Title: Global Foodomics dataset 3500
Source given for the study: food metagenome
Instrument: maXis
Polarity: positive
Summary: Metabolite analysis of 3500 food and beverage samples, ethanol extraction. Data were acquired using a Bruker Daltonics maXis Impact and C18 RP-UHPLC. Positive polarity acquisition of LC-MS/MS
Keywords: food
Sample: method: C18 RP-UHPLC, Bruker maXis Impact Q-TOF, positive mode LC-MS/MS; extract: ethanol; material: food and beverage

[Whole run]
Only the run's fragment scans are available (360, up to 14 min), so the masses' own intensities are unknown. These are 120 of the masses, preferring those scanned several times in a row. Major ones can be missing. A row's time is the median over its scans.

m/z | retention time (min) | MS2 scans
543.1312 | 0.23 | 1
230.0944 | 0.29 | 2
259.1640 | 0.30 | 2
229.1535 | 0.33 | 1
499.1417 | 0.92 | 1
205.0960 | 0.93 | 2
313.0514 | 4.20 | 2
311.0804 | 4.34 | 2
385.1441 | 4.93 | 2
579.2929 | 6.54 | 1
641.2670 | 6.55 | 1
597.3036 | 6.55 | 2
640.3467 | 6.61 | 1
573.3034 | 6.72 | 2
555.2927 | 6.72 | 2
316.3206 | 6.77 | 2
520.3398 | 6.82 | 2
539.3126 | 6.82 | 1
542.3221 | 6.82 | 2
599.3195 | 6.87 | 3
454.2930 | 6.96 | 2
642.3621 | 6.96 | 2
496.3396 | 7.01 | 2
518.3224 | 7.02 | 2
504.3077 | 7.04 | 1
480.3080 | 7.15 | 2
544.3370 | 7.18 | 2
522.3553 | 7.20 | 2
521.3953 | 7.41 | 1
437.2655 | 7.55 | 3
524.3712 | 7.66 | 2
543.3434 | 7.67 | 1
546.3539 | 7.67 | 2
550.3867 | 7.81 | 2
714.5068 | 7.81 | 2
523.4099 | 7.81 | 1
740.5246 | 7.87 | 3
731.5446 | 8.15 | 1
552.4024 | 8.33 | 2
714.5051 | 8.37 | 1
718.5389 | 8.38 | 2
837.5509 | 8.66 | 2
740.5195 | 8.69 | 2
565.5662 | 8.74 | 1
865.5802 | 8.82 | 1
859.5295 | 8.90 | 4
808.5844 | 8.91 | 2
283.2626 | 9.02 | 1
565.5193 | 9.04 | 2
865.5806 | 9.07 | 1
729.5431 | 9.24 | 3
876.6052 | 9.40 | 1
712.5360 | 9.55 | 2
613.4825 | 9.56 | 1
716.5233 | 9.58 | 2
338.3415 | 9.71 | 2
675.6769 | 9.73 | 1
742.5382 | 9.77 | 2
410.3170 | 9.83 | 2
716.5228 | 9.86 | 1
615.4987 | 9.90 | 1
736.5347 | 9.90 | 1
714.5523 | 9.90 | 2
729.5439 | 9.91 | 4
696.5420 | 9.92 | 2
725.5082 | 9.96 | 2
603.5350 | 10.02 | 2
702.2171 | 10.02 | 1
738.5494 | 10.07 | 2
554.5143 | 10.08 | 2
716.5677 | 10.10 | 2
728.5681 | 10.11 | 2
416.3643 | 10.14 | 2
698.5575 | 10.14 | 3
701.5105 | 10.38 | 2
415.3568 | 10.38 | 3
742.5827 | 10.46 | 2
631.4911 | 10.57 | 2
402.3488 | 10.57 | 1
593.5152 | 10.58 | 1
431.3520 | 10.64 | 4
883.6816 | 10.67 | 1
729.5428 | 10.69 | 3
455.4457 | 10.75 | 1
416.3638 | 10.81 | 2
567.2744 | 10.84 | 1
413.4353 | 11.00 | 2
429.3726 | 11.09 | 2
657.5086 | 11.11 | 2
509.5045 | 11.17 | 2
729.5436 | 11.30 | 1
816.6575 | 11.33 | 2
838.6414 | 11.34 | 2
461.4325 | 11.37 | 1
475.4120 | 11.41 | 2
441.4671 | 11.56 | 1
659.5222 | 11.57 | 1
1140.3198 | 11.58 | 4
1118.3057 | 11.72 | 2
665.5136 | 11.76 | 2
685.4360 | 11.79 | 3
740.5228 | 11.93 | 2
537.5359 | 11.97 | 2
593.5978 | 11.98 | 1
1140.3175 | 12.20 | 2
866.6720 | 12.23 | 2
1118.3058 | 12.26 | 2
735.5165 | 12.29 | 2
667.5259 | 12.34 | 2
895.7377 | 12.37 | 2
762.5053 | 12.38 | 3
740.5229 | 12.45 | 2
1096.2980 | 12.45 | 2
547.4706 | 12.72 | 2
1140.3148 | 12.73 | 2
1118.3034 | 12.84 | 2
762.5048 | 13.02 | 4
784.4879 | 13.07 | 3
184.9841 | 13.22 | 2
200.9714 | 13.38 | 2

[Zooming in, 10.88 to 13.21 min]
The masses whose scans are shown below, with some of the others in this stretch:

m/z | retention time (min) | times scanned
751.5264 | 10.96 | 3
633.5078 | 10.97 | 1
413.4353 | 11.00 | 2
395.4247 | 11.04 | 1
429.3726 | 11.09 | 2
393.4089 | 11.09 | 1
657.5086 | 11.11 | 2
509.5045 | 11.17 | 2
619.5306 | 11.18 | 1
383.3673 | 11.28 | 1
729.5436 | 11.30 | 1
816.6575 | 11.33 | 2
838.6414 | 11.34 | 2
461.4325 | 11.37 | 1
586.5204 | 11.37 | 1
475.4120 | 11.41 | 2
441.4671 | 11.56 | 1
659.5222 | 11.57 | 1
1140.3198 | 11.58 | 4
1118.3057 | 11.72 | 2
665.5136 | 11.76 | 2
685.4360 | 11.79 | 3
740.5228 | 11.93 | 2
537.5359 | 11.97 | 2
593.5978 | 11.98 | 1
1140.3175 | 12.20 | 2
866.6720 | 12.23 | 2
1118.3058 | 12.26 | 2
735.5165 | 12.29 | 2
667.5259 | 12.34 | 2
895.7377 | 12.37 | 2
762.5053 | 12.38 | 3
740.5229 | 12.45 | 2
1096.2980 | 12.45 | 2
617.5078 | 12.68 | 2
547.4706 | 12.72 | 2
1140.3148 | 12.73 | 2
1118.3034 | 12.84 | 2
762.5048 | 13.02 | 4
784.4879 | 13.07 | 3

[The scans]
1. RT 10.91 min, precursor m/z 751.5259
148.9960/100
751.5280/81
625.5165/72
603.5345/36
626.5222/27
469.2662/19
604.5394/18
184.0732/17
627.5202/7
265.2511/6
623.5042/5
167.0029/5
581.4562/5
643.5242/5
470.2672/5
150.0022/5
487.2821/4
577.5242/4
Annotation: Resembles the [M+Na]+ spectrum of PG 36:2 (m/z 797.5303); the precursor differs by -CH2O2. Likely C41H77O8P, observed as [M+Na]+. The scaffold is a hypothesis.
Peak assignments:
  751.5280 precursor
  603.5345 C39H71O4+
  148.9960 C2H7NaO4P+

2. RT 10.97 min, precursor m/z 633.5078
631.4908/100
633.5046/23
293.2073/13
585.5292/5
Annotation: Tentative composition C39H69O6+. A better scan would help confirm this.

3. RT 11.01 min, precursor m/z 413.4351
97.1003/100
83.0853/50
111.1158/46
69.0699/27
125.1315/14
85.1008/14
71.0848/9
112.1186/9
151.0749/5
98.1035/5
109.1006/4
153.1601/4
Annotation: Tentative composition C27H57O2+.
Ranked candidates for C27H56O2 [M+H]+:
  heptacosane-1,27-diol, OCCCCCCCCCCCCCCCCCCCCCCCCCCCO, p=0.31
  something else, p=0.69
Peak assignments:
  125.1315 C9H17+
  111.1158 C8H15+
  109.1006 C8H13+
  97.1003 C7H13+
  85.1008 C6H13+
  83.0853 C6H11+
  71.0848 C5H11+
  69.0699 C5H9+

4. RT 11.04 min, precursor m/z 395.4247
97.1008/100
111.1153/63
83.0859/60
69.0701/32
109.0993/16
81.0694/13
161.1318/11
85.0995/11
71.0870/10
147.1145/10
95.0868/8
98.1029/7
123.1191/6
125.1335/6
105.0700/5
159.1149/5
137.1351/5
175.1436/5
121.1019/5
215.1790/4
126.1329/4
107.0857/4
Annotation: Tentative composition C27H55O+.
Ranked candidates for C27H54O [M+H]+:
  heptacos-19-en-10-ol, CCCCCCCC=CCCCCCCCCC(O)CCCCCCCCC, p=0.06
  heptacos-18-en-6-ol, CCCCCCCCC=CCCCCCCCCCCCC(O)CCCCC, p=0.04
  heptacos-18-en-10-ol, CCCCCCCCC=CCCCCCCCC(O)CCCCCCCCC, p=0.04
  something else, p=0.86
Peak assignments:
  111.1153 C8H15+
  109.0993 C8H13+
  97.1008 C7H13+
  85.0995 C6H13+
  83.0859 C6H11+
  81.0694 C6H9+
  69.0701 C5H9+

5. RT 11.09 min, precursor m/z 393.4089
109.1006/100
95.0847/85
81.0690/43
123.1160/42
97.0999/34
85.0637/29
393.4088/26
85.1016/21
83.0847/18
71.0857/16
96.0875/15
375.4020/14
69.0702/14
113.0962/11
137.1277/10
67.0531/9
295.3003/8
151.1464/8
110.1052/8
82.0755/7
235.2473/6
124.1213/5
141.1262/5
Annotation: Tentative composition C27H53O+.
Ranked candidates for C27H52O [M+H]+:
  CCCCCCCCCCCCCCCCCCCCCCCC=CC(C)=O (in silico), p=0.08
  C=CCC(=O)CCCCCCCCCCCCCCCCCCCCCCC (in silico), p=0.03
  something else, p=0.89
Peak assignments:
  393.4088 precursor
  151.1464 C11H19+
  141.1262 C9H17O+
  123.1160 C9H15+
  113.0962 C7H13O+
  109.1006 C8H13+
  97.0999 C7H13+
  95.0847 C7H11+
  85.1016 C6H13+
  85.0637 C5H9O+
  83.0847 C6H11+
  81.0690 C6H9+
  71.0857 C5H11+
  69.0702 C5H9+
  67.0531 C5H7+

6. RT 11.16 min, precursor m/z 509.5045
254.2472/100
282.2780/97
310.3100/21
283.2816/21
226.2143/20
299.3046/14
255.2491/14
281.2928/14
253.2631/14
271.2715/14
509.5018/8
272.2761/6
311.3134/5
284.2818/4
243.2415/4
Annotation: [M+H]+ of C32H64N2O2; a weak lead is N-[2-(tetradecanoylamino)ethyl]hexadecanamide, CCCCCCCCCCCCCCCC(=O)NCCNC(=O)CCCCCCCCCCCCC or something close to it.
Peak assignments:
  509.5018 precursor
  310.3100 C20H40NO+
  299.3046 C18H39N2O+
  282.2780 C18H36NO+
  281.2928 C18H37N2+
  271.2715 C16H35N2O+
  254.2472 C16H32NO+
  253.2631 C16H33N2+
  243.2415 C14H31N2O+
  226.2143 C14H28NO+

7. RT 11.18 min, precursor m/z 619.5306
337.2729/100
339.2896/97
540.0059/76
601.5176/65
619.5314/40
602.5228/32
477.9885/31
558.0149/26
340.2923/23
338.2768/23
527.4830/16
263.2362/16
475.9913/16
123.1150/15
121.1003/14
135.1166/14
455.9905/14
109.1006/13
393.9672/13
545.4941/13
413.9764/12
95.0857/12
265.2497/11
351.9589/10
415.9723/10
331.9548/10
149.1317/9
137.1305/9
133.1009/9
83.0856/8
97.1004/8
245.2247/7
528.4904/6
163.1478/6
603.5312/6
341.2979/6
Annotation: Composition C39H71O5+; not identified further. A better scan would help confirm this.

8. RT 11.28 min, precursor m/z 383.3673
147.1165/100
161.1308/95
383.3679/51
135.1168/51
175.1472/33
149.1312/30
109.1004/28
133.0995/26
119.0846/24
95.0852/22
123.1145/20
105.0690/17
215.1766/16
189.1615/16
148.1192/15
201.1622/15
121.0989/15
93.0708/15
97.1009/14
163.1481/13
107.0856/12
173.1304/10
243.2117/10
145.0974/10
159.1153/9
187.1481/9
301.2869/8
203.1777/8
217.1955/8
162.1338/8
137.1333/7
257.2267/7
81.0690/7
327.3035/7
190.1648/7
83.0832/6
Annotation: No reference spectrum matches. Tentative formulas, best first: C28H47+, score 0.77. Assuming C28H47+: assigned ions: 327.3035 C24H39+, 301.2869 C22H37+, 215.1766 C16H23+, 203.1777 C15H23+, 201.1622 C15H21+, 189.1615 C14H21+, 187.1481 C14H19+, 175.1472 C13H19+, 173.1304 C13H17+, 163.1481 C12H19+, 161.1308 C12H17+, 159.1153 C12H15+, 149.1312 C11H17+, 147.1165 C11H15+, 135.1168 C10H15+, 133.0995 C10H13+, 119.0846 C9H11+, 109.1004 C8H13+, 107.0856 C8H11+, 105.0690 C8H9+, 97.1009 C7H13+, 95.0852 C7H11+, 81.0690 C6H9+.

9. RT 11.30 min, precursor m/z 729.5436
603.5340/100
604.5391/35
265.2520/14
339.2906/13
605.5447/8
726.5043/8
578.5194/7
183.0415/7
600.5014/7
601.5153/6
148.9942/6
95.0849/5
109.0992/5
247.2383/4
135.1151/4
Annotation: [M+H]+ of C41H77O8P; a weak lead is CCCCCCCCC=CCCCCCCCC(=O)OCC(COP(=O)(O)OCC)OC(=O)CCCCCCCC=CCCCCCCCC or something close to it. Class: Glycerophospholipids.
Peak assignments:
  603.5340 C39H71O4+
  601.5153 C39H69O4+
  265.2520 C18H33O+
  135.1151 C10H15+
  95.0849 C7H11+

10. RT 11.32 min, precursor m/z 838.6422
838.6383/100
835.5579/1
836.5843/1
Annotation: Composition C46H89NNaO10+; not identified further. This ion alone may not settle the call.

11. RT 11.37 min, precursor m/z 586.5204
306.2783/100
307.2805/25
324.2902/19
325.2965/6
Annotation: Ion C38H68NO3+, likely [M+H]+ of C38H67NO3; structure open. Class: Fatty Acyls.
Ranked candidates for C38H67NO3 [M+H]+:
  CCCCCC=CCC=CCCCCCCCC(=O)NCCOC(=O)CCCCCCCC=CCC=CCCCCC (in silico), p=0.18
  CCCCCC=CCC=CCCCCCCCC(=O)N(CCO)C(=O)CCCCCCCC=CCC=CCCCCC, p=0.04
  something else, p=0.78
Peak assignments:
  306.2783 C20H36NO+

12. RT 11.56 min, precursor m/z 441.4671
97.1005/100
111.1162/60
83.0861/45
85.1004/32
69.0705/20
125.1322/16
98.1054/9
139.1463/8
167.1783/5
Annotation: Ion C29H61O2+, likely [M+H]+ of C29H60O2; structure open. Class: Fatty Acyls.
Peak assignments:
  167.1783 C12H23+
  139.1463 C10H19+
  125.1322 C9H17+
  111.1162 C8H15+
  97.1005 C7H13+
  85.1004 C6H13+
  83.0861 C6H11+
  69.0705 C5H9+

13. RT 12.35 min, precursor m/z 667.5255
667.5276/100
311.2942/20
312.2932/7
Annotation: Tentative composition C41H72NaO5+.
Peak assignments:
  667.5276 precursor
  311.2942 C20H39O2+

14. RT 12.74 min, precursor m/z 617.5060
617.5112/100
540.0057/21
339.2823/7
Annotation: Reads as inorganic or metal-containing ion. A better scan would help confirm this.

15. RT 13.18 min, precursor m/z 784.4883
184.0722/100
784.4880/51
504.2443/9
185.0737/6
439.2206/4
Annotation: The ion is best explained as C45H71NO8P+.
Peak assignments:
  784.4880 precursor
  504.2443 C27H39NO6P+
  439.2206 C23H36O6P+
  184.0722 C5H15NO4P+

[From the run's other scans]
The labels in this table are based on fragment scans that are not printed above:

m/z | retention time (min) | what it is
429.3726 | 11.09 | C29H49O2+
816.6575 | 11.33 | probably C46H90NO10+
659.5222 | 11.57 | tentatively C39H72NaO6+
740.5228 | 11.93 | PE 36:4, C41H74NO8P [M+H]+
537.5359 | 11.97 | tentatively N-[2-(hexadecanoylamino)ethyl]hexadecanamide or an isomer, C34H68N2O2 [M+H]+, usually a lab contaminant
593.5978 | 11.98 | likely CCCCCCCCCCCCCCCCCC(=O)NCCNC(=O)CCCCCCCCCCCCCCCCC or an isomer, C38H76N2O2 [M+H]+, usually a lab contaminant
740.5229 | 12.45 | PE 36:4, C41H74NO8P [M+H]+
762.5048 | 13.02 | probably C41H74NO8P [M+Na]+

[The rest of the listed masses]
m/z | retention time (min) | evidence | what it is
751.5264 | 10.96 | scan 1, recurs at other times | probably C41H77O8P [M+Na]+ (perhaps background, or a peak's tail)
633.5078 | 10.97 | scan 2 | tentatively C39H69O6+
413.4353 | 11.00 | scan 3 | tentatively C27H57O2+
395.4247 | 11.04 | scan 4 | tentatively C27H55O+
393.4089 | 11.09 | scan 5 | tentatively C27H53O+
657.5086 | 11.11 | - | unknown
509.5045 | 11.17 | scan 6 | tentatively N-[2-(tetradecanoylamino)ethyl]hexadecanamide or an isomer, C32H64N2O2 [M+H]+, usually a lab contaminant
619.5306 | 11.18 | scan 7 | probably C39H71O5+
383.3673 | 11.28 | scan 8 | unknown
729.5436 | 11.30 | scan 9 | tentatively CCCCCCCCC=CCCCCCCCC(=O)OCC(COP(=O)(O)OCC)OC(=O)CCCCCCCC=CCCCCCCCC or an isomer, C41H77O8P [M+H]+
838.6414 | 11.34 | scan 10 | probably C46H89NNaO10+
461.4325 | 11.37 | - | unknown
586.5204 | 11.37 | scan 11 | probably C38H67NO3 [M+H]+
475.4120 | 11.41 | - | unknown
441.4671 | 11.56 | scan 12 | probably C29H60O2 [M+H]+
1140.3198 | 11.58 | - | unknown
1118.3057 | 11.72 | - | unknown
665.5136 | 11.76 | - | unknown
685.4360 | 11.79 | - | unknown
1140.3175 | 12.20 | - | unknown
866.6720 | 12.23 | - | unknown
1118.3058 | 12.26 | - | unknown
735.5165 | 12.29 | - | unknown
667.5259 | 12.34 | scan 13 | tentatively C41H72NaO5+
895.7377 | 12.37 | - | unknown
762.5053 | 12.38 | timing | probably [M+Na]+ of the molecule that gives 740.5229 (PE 36:4)
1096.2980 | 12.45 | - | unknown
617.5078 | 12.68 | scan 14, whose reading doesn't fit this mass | unknown
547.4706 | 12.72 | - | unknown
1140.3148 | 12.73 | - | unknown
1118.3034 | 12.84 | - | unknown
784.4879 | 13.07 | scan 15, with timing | C45H71NO8P+, though it may just be [M+2Na-H]+ of the molecule that gives 762.5048 (C41H74NO8P)

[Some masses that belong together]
- At 12.45 min, 2 masses probably come from one molecule, PE 36:4 (C41H74NO8P): 740.5229 [M+H]+ and 762.5053 [M+Na]+.